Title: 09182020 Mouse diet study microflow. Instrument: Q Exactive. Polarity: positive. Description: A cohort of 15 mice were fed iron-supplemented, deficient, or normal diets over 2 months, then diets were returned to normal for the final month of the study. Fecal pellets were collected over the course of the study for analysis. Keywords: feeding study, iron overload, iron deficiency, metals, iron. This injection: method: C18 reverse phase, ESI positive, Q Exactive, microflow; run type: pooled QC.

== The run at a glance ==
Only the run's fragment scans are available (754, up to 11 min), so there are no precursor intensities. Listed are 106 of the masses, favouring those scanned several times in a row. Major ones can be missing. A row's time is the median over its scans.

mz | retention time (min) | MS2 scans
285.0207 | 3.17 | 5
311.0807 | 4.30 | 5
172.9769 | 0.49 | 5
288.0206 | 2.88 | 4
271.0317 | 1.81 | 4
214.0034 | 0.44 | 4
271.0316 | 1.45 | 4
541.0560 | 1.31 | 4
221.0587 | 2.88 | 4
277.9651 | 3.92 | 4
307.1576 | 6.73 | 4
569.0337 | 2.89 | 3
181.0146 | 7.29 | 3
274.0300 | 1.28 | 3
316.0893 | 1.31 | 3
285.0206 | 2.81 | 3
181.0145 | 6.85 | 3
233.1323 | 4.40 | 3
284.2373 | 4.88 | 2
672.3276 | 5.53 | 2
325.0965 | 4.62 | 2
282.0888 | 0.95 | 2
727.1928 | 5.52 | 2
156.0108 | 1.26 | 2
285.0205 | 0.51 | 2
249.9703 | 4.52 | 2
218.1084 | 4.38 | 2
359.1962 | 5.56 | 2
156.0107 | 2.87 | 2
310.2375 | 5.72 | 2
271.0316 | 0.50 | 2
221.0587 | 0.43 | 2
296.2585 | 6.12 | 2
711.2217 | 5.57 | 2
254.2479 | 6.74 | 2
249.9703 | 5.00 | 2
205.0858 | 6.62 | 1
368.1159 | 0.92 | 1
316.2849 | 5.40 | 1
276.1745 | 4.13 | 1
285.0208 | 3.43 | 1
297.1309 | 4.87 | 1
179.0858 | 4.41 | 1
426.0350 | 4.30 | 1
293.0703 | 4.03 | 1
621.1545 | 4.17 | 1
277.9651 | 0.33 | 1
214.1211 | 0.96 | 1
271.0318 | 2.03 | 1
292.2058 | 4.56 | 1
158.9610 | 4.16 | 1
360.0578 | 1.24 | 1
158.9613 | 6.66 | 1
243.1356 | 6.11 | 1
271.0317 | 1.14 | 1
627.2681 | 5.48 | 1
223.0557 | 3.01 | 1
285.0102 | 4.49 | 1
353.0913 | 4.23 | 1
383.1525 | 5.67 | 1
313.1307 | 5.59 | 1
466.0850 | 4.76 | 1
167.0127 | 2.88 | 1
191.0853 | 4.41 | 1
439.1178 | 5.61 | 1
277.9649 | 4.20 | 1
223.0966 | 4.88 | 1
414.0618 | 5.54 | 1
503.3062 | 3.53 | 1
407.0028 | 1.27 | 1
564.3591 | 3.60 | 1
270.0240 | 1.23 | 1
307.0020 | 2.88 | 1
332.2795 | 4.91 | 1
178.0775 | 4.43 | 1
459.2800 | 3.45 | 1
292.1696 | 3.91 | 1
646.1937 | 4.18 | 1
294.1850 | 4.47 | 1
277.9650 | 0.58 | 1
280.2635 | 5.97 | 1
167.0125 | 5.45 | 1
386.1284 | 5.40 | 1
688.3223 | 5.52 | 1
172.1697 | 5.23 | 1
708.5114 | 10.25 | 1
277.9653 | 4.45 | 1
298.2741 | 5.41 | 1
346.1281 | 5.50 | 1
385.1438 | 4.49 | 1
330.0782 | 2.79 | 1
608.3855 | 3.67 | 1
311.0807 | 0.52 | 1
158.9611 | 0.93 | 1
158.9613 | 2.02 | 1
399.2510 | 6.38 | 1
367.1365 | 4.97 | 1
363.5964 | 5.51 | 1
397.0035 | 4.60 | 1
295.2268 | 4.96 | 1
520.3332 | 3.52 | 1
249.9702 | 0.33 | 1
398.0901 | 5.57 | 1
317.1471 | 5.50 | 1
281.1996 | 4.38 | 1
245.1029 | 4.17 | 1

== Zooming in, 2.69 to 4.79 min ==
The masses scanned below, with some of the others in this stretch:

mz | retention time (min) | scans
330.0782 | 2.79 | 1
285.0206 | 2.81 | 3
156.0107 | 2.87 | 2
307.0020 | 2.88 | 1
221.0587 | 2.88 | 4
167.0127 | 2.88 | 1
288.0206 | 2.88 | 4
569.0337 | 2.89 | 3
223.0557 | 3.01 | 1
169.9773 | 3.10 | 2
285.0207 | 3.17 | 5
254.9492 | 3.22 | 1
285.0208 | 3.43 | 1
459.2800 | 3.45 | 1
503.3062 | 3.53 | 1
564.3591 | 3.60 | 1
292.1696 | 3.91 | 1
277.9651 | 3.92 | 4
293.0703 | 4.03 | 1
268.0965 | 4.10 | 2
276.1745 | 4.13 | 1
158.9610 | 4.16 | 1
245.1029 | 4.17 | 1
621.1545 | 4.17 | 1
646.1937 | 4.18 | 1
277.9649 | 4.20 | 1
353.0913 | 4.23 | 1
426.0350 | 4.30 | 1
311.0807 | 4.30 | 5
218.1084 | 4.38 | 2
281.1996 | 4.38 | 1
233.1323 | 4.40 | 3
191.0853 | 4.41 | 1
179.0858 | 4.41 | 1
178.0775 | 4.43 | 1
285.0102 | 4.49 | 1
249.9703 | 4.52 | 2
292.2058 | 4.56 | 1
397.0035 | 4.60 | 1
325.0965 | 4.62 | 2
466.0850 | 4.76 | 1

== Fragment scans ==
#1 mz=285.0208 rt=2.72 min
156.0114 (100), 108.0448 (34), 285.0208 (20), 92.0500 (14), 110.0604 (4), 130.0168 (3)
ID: C10H9ClN4O2S, seen as [M+H]+. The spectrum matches Sulfachloropyridazine, Nc1ccc(S(=O)(=O)Nc2ccc(Cl)nn2)cc1 (MSI level 2). Isomers are not excluded.
Peak assignments:
92.0500 C6H6N+ (piece *c1ccc(N)cc1)
108.0448 C6H6NO+
110.0604 C6H8NO+
130.0168 C4H5ClN3+ (piece *Nc1ccc(Cl)nn1)
156.0114 C6H6NO2S+ (piece *S(=O)(=O)c1ccc(N)cc1)
285.0208 C10H10ClN4O2S+ (precursor)

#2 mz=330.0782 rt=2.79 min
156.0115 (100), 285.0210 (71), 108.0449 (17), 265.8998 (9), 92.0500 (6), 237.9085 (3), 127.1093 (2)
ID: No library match. Formula: undetermined. Neutral losses: C2H7N to 285.0210.

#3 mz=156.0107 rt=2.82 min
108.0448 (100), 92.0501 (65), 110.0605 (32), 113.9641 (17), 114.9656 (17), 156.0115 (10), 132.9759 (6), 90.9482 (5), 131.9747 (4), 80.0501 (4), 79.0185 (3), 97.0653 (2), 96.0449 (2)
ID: [M+H-H2O]+ of C6H7NO3S; probably Sulfanilic acid, Nc1ccc(S(=O)(=O)O)cc1 or a near isomer.
Structure candidates for C6H7NO3S [M+H-H2O]+, most likely first:
Sulfanilic acid, Nc1ccc(S(=O)(=O)O)cc1 (42%)
none of these (58%)
Peak assignments:
92.0501 C6H6N+ (O2S lost)
108.0448 C6H6NO+ (OS lost)
113.9641 C3NO2S+ (C3H6 lost)
156.0115 C6H6NO2S+ (precursor)

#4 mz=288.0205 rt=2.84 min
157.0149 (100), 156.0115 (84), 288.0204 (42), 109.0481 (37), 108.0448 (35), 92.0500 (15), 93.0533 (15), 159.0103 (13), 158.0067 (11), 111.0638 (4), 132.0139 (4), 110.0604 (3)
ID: The ion is C10H11ClN3O3S+.
Peak assignments:
92.0500 C6H6N+
108.0448 C6H6NO+
156.0115 C6H6NO2S+
159.0103 C4H5N3O2S+•
288.0204 C10H11ClN3O3S+ (precursor)

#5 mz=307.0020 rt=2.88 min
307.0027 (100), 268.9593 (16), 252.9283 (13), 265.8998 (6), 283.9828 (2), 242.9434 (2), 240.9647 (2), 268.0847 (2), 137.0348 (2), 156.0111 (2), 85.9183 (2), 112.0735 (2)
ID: Comes out with scan 1, and together they fit one molecule, C10H9ClN4O2S, as [M+H]+ there and [M+Na]+ here. That would make the ion C10H9ClN4NaO2S+.

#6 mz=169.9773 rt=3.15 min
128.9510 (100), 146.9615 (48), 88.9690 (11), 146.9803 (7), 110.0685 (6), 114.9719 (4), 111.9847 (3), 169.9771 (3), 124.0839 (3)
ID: Likely inorganic or metal-containing ion.

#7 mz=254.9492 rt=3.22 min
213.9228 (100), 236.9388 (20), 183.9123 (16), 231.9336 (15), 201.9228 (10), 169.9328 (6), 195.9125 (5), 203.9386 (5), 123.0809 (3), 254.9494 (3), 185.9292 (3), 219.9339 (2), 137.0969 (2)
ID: Likely inorganic or metal-containing ion.

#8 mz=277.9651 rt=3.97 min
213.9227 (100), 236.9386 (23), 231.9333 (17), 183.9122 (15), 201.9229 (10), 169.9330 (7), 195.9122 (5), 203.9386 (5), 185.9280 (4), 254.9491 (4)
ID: Likely inorganic or metal-containing ion.

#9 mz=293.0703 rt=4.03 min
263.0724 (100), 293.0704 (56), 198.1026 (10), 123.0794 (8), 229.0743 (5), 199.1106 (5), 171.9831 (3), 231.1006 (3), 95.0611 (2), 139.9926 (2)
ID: Ion formula probably C12H13N4O3S+. This ion alone may not settle the call.

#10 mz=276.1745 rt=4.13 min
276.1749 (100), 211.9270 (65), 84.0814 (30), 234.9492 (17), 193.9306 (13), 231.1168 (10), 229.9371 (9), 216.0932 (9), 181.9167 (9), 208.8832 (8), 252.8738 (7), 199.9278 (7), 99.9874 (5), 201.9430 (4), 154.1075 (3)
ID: Ion formula probably C20H22N+. The call may need more than this one scan.

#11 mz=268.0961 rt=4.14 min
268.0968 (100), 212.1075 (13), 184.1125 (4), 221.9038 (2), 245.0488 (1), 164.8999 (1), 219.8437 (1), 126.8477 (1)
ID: Ion formula probably C16H14NO3+.
Peak assignments:
184.1125 C13H14N+ (C3O3 lost)
212.1075 C14H14NO+ (C2O2 lost)
268.0968 C16H14NO3+ (precursor)

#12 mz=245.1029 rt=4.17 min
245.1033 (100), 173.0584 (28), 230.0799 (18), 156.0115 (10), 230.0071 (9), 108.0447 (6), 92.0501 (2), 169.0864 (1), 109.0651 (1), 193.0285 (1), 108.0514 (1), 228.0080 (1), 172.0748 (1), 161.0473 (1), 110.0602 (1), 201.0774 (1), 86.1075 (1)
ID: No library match. Formula: undetermined.

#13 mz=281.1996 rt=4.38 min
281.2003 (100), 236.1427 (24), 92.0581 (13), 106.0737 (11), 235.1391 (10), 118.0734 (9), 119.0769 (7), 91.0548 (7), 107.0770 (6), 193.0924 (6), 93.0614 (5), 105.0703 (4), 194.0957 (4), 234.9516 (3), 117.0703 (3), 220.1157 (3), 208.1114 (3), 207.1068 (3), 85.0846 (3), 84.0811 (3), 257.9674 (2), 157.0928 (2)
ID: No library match. Formula: undetermined. Neutral losses: C2H7N to 236.1427.

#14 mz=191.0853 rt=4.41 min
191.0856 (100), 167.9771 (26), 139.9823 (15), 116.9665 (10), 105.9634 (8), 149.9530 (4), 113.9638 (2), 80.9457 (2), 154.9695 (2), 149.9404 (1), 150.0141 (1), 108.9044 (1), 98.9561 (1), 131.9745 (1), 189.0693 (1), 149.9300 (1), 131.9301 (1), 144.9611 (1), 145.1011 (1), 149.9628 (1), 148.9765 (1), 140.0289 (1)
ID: Ion formula probably C15H11+. May be an in-source fragment.

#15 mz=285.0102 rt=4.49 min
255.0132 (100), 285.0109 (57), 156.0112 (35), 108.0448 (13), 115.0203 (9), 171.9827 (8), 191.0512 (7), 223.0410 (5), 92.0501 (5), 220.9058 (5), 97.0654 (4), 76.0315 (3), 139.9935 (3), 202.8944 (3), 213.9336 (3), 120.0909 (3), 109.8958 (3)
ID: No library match. Formula: undetermined.

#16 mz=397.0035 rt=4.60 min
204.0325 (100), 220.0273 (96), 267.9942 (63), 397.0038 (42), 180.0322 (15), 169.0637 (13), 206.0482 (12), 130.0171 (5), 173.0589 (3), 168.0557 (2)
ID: Likely formula C14H10Cl2N6O2S ([M+H]+, ion C14H11Cl2N6O2S+). Class: Benzene and substituted derivatives.
Peak assignments:
130.0171 C4H5ClN3+
180.0322 C8H7ClN3+
206.0482 C10H9ClN3+
220.0273 C10H7ClN3O+
397.0038 C14H11Cl2N6O2S+ (precursor)

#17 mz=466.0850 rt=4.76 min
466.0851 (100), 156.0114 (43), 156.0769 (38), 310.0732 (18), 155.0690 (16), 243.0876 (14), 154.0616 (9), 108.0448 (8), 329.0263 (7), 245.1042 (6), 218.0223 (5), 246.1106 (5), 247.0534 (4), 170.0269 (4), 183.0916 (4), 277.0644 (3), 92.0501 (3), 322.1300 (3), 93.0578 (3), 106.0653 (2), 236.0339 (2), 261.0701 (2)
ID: Tentatively COc1cc(NS(=O)(=O)c2ccc(NS(=O)(=O)c3ccc(N)cc3)cc2)nc(OC)n1 (C18H19N5O6S2, [M+H]+).
Structure candidates for C18H19N5O6S2 [M+H]+, most likely first:
COc1cc(NS(=O)(=O)c2ccc(NS(=O)(=O)c3ccc(N)cc3)cc2)nc(OC)n1 (63%)
COc1ncnc(NS(=O)(=O)c2ccc(NS(=O)(=O)c3ccc(N)cc3)cc2)c1OC (8%)
none of these (29%)
Peak assignments:
92.0501 C6H6N+
106.0653 C7H8N+
108.0448 C6H6NO+
154.0616 C6H8N3O2+
155.0690 C6H9N3O2+•
156.0114 C6H6NO2S+
156.0769 C6H10N3O2+
170.0269 C7H8NO2S+
245.1042 C12H13N4O2+
466.0851 C18H20N5O6S2+ (precursor)

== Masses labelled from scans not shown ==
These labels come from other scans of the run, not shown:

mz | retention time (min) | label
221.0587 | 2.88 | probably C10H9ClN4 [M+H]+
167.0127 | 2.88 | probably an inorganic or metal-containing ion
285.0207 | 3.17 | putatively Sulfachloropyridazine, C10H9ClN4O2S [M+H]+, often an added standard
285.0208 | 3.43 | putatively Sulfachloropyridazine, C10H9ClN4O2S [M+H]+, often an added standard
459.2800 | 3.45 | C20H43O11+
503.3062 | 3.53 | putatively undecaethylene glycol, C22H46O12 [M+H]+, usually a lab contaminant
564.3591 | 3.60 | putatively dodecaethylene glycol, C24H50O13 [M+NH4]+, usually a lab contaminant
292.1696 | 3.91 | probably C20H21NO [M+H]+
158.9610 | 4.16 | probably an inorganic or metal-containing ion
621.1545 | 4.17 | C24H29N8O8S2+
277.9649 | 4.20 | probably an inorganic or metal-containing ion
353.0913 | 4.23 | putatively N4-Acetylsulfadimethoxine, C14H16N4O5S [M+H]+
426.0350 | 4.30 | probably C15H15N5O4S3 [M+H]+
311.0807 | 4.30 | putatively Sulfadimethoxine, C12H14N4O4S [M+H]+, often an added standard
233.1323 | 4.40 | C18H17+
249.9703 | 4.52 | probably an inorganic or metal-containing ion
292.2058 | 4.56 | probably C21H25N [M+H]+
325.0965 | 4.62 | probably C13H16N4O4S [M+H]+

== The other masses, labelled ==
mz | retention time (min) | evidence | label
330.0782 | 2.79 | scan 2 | unknown
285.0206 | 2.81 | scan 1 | putatively Sulfachloropyridazine, C10H9ClN4O2S [M+H]+, often an added standard
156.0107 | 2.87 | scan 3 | likely Sulfanilic acid or an isomer, C6H7NO3S [M+H-H2O]+, usually a lab contaminant
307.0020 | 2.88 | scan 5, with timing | probably [M+Na]+ of the molecule that gives 285.0206 (putatively Sulfachloropyridazine), often an added standard
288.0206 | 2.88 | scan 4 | C10H11ClN3O3S+
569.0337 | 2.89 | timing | probably [2M+H]+ of the molecule that gives 285.0206 (putatively Sulfachloropyridazine), often an added standard
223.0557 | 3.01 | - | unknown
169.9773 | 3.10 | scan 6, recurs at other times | probably an inorganic or metal-containing ion (perhaps background, or a peak's tail)
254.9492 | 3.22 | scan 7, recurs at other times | probably an inorganic or metal-containing ion (perhaps background, or a peak's tail)
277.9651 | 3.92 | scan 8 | probably an inorganic or metal-containing ion
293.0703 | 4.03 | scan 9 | tentatively C12H13N4O3S+
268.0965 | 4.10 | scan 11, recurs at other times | tentatively C16H14NO3+ (perhaps background, or a peak's tail)
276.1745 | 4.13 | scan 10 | tentatively C20H22N+
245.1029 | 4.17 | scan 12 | unknown
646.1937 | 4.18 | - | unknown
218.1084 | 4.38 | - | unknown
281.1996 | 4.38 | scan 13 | unknown
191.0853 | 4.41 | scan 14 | tentatively C15H11+
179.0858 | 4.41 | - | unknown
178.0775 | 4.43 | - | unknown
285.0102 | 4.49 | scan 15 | unknown
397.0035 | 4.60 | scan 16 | probably C14H10Cl2N6O2S [M+H]+
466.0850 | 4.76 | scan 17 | tentatively COc1cc(NS(=O)(=O)c2ccc(NS(=O)(=O)c3ccc(N)cc3)cc2)nc(OC)n1, C18H19N5O6S2 [M+H]+, often an added standard

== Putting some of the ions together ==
- At 2.81 min, 3 masses probably come from one molecule, putatively Sulfachloropyridazine (C10H9ClN4O2S), often an added standard: 285.0206 [M+H]+, 307.0020 [M+Na]+ and 569.0337 [2M+H]+.